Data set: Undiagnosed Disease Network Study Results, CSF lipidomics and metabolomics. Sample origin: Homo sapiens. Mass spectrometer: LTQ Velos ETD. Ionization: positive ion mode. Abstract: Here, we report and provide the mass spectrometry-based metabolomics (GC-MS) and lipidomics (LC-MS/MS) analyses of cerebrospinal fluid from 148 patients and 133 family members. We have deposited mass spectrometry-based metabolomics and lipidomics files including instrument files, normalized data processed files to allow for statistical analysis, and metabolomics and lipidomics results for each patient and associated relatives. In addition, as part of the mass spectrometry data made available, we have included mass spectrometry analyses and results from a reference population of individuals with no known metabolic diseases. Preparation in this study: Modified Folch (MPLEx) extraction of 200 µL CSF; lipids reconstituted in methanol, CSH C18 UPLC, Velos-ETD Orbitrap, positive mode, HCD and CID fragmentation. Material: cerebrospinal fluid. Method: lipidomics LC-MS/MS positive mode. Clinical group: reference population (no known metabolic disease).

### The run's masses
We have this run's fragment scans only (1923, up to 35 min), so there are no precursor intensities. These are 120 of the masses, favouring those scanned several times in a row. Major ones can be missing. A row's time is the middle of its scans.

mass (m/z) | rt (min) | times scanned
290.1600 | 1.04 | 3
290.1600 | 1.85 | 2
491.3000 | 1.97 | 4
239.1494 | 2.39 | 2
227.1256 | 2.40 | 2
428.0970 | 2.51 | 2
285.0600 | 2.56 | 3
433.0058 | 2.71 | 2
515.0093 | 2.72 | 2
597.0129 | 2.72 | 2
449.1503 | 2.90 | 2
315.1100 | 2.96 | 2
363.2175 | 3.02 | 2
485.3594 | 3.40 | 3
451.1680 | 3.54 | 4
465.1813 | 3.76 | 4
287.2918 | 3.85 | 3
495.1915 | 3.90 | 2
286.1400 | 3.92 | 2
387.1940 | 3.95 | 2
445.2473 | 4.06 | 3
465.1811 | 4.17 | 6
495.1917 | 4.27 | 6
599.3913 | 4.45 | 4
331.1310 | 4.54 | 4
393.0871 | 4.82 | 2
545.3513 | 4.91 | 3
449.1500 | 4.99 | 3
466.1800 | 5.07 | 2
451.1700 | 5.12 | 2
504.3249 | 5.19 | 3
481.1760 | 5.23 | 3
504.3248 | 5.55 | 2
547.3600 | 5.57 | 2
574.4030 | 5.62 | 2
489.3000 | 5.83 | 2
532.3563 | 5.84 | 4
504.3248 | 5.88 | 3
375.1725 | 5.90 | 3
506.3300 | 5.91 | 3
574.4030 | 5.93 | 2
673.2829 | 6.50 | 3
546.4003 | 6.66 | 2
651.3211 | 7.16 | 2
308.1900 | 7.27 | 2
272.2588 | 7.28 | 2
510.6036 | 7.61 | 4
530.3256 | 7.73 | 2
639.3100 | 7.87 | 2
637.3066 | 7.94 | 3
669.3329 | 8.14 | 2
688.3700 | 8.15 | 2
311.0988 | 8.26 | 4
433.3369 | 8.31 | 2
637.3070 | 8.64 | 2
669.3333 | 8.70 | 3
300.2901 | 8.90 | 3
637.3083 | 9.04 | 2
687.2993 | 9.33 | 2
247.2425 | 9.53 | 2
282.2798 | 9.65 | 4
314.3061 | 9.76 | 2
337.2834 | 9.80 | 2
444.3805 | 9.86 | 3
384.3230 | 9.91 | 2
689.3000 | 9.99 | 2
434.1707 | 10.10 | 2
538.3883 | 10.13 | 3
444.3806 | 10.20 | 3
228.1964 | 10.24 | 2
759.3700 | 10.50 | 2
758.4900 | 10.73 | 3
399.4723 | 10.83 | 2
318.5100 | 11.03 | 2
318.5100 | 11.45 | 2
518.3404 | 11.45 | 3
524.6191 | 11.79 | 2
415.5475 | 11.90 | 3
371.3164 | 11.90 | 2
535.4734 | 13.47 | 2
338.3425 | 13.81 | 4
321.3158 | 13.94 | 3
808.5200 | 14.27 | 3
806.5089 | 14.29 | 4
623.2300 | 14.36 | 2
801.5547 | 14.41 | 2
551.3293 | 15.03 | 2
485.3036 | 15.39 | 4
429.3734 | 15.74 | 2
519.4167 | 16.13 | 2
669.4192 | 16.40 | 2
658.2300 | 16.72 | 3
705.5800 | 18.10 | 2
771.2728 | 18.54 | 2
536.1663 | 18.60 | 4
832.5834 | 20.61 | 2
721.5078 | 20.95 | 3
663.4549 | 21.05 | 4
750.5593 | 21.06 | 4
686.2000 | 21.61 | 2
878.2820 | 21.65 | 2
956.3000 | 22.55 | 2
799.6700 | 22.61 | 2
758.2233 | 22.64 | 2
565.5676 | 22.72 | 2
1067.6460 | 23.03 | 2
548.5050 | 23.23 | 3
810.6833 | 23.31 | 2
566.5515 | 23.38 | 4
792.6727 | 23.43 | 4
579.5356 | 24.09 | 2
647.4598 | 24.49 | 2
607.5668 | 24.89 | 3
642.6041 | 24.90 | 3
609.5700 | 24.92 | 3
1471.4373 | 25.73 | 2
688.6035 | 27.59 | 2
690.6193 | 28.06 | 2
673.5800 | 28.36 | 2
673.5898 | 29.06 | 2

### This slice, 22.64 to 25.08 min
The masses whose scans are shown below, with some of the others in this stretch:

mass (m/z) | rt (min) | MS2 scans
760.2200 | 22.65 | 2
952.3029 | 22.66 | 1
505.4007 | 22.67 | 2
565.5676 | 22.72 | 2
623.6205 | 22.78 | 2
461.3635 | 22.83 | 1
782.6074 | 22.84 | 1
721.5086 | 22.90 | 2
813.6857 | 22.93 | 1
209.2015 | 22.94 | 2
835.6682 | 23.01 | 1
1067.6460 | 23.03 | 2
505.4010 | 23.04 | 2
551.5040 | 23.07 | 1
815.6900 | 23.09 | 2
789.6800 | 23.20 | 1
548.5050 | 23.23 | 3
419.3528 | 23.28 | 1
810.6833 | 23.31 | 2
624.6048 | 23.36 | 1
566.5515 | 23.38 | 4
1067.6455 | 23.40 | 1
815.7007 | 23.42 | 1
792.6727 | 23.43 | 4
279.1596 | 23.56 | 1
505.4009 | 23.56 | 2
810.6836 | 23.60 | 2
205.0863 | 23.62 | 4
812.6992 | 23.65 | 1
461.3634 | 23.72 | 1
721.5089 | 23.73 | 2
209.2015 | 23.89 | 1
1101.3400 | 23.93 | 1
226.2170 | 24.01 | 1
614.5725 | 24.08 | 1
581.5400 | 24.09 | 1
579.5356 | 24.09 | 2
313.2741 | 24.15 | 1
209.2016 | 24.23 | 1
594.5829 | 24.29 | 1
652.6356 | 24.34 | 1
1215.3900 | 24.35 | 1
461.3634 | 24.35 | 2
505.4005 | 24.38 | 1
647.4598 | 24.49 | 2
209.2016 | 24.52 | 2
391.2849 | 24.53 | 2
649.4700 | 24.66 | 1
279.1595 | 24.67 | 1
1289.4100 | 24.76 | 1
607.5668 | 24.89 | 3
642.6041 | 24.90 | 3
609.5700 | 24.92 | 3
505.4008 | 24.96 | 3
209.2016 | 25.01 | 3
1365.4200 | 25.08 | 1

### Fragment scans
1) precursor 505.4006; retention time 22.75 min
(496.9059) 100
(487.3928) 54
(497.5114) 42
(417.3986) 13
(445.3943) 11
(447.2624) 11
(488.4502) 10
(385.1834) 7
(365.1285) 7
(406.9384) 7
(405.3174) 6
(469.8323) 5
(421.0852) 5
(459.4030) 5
Tentative composition C30H53N2O4+. This scan alone may not settle the call.

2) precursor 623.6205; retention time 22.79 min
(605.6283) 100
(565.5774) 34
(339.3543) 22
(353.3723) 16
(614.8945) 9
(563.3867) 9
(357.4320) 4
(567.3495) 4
Reads as inorganic or metal-containing ion. This scan alone may not settle the call.

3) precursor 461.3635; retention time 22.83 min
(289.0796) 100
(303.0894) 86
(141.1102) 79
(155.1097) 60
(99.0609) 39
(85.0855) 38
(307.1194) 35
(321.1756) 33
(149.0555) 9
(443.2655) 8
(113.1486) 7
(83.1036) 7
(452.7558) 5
Ion formula C29H49O4+; adduct and structure open. This scan alone may not settle the call. Some main peaks are unassigned, so the spectrum may be mixed.

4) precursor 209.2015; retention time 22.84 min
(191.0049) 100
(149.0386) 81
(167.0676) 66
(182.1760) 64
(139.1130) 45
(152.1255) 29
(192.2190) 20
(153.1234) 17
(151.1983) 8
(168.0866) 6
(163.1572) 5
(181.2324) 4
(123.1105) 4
Ion formula C13H25N2+; adduct and structure open. This scan alone may not settle the call. Some main peaks are unassigned, so the spectrum may be mixed.

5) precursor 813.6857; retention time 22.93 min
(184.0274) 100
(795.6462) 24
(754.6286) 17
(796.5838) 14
Tentative composition C47H94N2O6P+. This scan alone may not settle the call.

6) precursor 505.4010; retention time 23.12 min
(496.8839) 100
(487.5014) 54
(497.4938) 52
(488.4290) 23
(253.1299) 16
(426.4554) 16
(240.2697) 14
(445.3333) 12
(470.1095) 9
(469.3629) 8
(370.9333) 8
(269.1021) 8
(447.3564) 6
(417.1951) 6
Tentative composition C30H53N2O4+. This scan alone may not settle the call.

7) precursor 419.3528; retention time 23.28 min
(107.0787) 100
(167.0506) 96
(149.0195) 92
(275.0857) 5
Tentative composition C27H47O3+. This scan alone may not settle the call. Some main peaks are unassigned, so the spectrum may be mixed.

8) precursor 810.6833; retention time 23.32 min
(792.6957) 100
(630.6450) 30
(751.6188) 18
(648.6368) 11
Tentative composition C48H92NO8+. Some main peaks are unassigned, so the spectrum may be mixed.

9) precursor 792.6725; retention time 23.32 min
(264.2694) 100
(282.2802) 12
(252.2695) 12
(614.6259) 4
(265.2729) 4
Probably HexCer 42:2;O2, C48H91NO8, as [M+H-H2O]+.
Peak formulas, by exact mass: 252.2695 = C17H34N+; 264.2694 = C18H34N+; 282.2802 = C18H36NO+; 614.6259 = C42H80NO+ (C6H10O6 lost)

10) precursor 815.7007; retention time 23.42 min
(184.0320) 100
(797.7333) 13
Probably SM 42:1;O2, C47H95N2O6P, as [M+H]+.

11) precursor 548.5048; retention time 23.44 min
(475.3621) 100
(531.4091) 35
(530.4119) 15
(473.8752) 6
Ion formula C35H66NO3+; adduct and structure open. This scan alone may not settle the call. Some main peaks are unassigned, so the spectrum may be mixed.

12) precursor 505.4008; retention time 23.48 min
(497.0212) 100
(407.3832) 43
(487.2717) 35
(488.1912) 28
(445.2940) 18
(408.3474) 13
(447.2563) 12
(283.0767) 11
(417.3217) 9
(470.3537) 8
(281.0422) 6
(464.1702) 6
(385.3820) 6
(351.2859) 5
Tentative composition C30H53N2O4+. This scan alone may not settle the call.

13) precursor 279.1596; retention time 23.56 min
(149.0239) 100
Likely formula C16H22O4 ([M+H]+, ion C16H23O4+). Likely class: Benzene and substituted derivatives. This scan alone may not settle the call.
Peak formulas, by exact mass: 149.0239 = C8H5O3+ (C8H18O lost)

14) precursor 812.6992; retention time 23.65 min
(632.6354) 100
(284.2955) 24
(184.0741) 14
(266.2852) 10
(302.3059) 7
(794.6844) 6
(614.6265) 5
Tentatively the lipid HexCer 42:1;O2 (C48H93NO8, [M+H]+).
Peak formulas, by exact mass: 266.2852 = C18H36N+; 284.2955 = C18H38NO+; 302.3059 = C18H40NO2+; 614.6265 = C42H80NO+ (C6H14O7 lost); 632.6354 = C42H82NO2+ (C6H12O6 lost)

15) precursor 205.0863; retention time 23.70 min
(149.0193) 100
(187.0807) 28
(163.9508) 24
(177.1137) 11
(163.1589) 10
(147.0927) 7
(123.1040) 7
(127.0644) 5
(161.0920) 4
Tentative composition C12H13O3+. This scan alone may not settle the call. Some main peaks are unassigned, so the spectrum may be mixed.

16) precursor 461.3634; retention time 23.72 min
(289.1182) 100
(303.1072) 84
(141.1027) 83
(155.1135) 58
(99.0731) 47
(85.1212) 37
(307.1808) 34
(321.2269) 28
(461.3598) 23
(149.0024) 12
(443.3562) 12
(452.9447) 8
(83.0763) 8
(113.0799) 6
Tentative composition C29H49O4+. This scan alone may not settle the call. Some main peaks are unassigned, so the spectrum may be mixed.

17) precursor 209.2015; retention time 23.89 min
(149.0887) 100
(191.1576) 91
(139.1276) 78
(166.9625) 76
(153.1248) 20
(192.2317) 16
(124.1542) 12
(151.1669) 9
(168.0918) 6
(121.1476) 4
Ion formula C13H25N2+; adduct and structure open. This scan alone may not settle the call. Some main peaks are unassigned, so the spectrum may be mixed.

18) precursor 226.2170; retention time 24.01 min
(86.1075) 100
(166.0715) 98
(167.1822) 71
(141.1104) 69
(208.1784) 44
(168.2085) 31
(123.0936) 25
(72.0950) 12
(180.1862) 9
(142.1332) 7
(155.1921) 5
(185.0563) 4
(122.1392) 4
Ion formula C14H28NO+; adduct and structure open. This scan alone may not settle the call. Some main peaks are unassigned, so the spectrum may be mixed.

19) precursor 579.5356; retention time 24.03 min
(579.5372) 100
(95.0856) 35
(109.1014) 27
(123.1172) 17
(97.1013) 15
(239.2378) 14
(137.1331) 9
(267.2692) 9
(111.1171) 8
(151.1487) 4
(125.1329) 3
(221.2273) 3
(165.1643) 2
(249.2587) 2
Tentative composition C37H71O4+.
Peak formulas, by exact mass: 95.0856 = C7H11+; 97.1013 = C7H13+; 109.1014 = C8H13+; 111.1171 = C8H15+; 123.1172 = C9H15+; 125.1329 = C9H17+; 137.1331 = C10H17+; 151.1487 = C11H19+; 165.1643 = C12H21+; 221.2273 = C16H29+; 239.2378 = C16H31O+; 249.2587 = C18H33+; 267.2692 = C18H35O+; 579.5372 = C37H71O4+ (precursor)

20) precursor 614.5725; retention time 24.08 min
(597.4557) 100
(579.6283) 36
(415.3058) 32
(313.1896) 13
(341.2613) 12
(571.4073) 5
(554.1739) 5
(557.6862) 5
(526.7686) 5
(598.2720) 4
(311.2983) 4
Tentative composition C37H76NO5+.

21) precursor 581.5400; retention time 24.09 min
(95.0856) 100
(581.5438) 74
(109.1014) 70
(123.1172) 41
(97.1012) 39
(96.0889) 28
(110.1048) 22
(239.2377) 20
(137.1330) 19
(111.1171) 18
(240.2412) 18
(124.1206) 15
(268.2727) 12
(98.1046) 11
By mass alone: 137.1330 C10H17+, 123.1172 C9H15+, 111.1171 C8H15+, 109.1014 C8H13+, 97.1012 C7H13+, 95.0856 C7H11+.

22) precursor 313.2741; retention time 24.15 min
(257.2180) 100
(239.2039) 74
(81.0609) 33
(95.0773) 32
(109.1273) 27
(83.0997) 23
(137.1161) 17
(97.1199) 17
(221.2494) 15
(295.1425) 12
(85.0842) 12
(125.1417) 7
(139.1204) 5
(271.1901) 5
Tentative composition C19H37O3+. This scan alone may not settle the call.

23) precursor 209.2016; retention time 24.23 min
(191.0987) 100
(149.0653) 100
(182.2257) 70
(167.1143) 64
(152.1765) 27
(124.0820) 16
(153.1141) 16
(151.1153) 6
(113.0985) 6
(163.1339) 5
Ion formula C13H25N2+; adduct and structure open. This scan alone may not settle the call. Some main peaks are unassigned, so the spectrum may be mixed.

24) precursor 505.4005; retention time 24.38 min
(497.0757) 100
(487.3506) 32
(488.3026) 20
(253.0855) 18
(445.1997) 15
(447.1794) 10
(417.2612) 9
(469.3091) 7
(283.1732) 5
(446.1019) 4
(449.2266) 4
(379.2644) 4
Tentative composition C30H53N2O4+. This scan alone may not settle the call. Some main peaks are unassigned, so the spectrum may be mixed.

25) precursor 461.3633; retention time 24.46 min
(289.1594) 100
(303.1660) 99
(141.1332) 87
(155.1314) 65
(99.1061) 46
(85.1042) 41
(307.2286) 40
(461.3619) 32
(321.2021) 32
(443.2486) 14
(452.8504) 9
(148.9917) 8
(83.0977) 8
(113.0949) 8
Tentative composition C29H49O4+. This scan alone may not settle the call. Some main peaks are unassigned, so the spectrum may be mixed.

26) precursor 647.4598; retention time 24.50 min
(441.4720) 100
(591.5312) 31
Ion formula C42H64O3P+; adduct and structure open. This scan alone may not settle the call.

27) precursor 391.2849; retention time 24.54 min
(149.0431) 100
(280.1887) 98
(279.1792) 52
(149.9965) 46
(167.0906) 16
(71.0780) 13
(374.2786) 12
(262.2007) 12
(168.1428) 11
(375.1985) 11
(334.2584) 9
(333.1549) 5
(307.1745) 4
Tentative composition C24H39O4+. This scan alone may not settle the call. Some main peaks are unassigned, so the spectrum may be mixed.

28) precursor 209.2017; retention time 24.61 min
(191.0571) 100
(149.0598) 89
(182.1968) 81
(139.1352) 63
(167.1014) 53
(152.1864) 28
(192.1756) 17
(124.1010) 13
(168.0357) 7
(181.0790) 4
Ion formula C13H25N2+; adduct and structure open. This scan alone may not settle the call. Some main peaks are unassigned, so the spectrum may be mixed.

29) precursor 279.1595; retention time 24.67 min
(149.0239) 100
Likely formula C16H22O4 ([M+H]+, ion C16H23O4+). Likely class: Benzene and substituted derivatives.
Peak formulas, by exact mass: 149.0239 = C8H5O3+ (C8H18O lost)

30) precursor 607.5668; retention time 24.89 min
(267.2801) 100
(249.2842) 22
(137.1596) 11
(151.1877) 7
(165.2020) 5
Ion formula C39H75O4+; adduct and structure open. This scan alone may not settle the call.

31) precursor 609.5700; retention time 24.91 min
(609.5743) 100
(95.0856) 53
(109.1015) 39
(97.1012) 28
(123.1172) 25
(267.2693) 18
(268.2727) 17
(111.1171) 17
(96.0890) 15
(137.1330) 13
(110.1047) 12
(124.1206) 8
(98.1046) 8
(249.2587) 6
By mass alone: 137.1330 C10H17+, 123.1172 C9H15+, 111.1171 C8H15+, 109.1015 C8H13+, 97.1012 C7H13+, 95.0856 C7H11+.

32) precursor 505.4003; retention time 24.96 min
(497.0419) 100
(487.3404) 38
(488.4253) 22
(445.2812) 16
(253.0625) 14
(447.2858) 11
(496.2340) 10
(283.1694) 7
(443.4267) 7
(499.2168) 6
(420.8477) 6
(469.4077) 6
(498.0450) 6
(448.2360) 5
Tentative composition C30H53N2O4+. This scan alone may not settle the call. Some main peaks are unassigned, so the spectrum may be mixed.

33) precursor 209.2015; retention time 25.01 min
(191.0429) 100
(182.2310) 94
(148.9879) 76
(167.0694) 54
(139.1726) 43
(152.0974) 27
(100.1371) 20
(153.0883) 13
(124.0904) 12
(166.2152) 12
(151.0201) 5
Ion formula C13H25N2+; adduct and structure open. This scan alone may not settle the call. Some main peaks are unassigned, so the spectrum may be mixed.

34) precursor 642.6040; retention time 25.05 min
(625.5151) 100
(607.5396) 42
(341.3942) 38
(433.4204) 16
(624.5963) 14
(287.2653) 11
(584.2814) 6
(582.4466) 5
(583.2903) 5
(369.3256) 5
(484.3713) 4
Tentative composition C39H80NO5+.

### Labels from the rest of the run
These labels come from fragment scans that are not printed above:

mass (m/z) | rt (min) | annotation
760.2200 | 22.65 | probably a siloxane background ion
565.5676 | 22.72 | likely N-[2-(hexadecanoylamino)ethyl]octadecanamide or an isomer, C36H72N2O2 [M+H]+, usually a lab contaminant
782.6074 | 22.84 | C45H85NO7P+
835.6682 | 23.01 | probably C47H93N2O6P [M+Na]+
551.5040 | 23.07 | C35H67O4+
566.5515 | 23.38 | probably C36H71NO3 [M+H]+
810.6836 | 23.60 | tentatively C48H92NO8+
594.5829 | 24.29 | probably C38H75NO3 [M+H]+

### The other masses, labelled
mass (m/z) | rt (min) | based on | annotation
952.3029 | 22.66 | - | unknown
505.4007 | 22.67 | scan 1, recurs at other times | tentatively C30H53N2O4+ (perhaps background, or a peak's tail)
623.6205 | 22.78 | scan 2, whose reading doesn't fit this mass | unknown
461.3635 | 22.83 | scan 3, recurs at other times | probably C29H49O4+ (the spectrum may be mixed) (perhaps background, or a peak's tail)
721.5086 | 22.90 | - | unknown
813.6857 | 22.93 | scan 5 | tentatively C47H94N2O6P+
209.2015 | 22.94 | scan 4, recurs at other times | probably C13H25N2+ (the spectrum may be mixed) (perhaps background, or a peak's tail)
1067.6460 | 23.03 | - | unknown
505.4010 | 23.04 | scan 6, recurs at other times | tentatively C30H53N2O4+ (perhaps background, or a peak's tail)
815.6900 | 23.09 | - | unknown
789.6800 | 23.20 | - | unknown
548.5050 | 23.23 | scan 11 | probably C35H66NO3+ (the spectrum may be mixed)
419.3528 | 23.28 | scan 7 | tentatively C27H47O3+ (the spectrum may be mixed)
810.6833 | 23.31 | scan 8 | tentatively C48H92NO8+ (the spectrum may be mixed)
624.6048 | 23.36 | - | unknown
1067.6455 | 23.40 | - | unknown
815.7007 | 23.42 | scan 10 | likely SM 42:1;O2, C47H95N2O6P [M+H]+
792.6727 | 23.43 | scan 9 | likely HexCer 42:2;O2, C48H91NO8 [M+H-H2O]+
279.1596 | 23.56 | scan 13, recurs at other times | probably C16H22O4 [M+H]+ (perhaps background, or a peak's tail)
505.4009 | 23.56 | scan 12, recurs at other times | tentatively C30H53N2O4+ (perhaps background, or a peak's tail)
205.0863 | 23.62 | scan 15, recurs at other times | tentatively C12H13O3+ (the spectrum may be mixed) (perhaps background, or a peak's tail)
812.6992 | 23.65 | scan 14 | tentatively HexCer 42:1;O2, C48H93NO8 [M+H]+
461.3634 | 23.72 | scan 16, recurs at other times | tentatively C29H49O4+ (the spectrum may be mixed) (perhaps background, or a peak's tail)
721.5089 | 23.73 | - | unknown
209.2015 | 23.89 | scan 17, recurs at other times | probably C13H25N2+ (the spectrum may be mixed) (perhaps background, or a peak's tail)
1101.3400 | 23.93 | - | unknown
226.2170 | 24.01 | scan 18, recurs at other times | probably C14H28NO+ (the spectrum may be mixed) (perhaps background, or a peak's tail)
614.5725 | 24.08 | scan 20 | tentatively C37H76NO5+
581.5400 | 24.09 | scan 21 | unknown
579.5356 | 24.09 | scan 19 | tentatively C37H71O4+
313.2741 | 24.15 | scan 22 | tentatively C19H37O3+
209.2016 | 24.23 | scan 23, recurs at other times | probably C13H25N2+ (the spectrum may be mixed) (perhaps background, or a peak's tail)
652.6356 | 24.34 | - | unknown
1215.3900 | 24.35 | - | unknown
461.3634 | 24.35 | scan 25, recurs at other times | tentatively C29H49O4+ (the spectrum may be mixed) (perhaps background, or a peak's tail)
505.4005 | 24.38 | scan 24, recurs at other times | tentatively C30H53N2O4+ (the spectrum may be mixed) (perhaps background, or a peak's tail)
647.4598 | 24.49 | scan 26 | probably C42H64O3P+
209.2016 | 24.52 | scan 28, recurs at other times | probably C13H25N2+ (the spectrum may be mixed) (perhaps background, or a peak's tail)
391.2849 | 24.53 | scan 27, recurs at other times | tentatively C24H39O4+ (the spectrum may be mixed) (perhaps background, or a peak's tail)
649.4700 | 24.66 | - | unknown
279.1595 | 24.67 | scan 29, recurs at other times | probably C16H22O4 [M+H]+ (perhaps background, or a peak's tail)
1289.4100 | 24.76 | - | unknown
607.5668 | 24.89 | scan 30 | probably C39H75O4+
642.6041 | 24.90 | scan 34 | tentatively C39H80NO5+
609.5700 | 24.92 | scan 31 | unknown
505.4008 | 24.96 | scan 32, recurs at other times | tentatively C30H53N2O4+ (the spectrum may be mixed) (perhaps background, or a peak's tail)
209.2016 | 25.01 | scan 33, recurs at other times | probably C13H25N2+ (the spectrum may be mixed) (perhaps background, or a peak's tail)
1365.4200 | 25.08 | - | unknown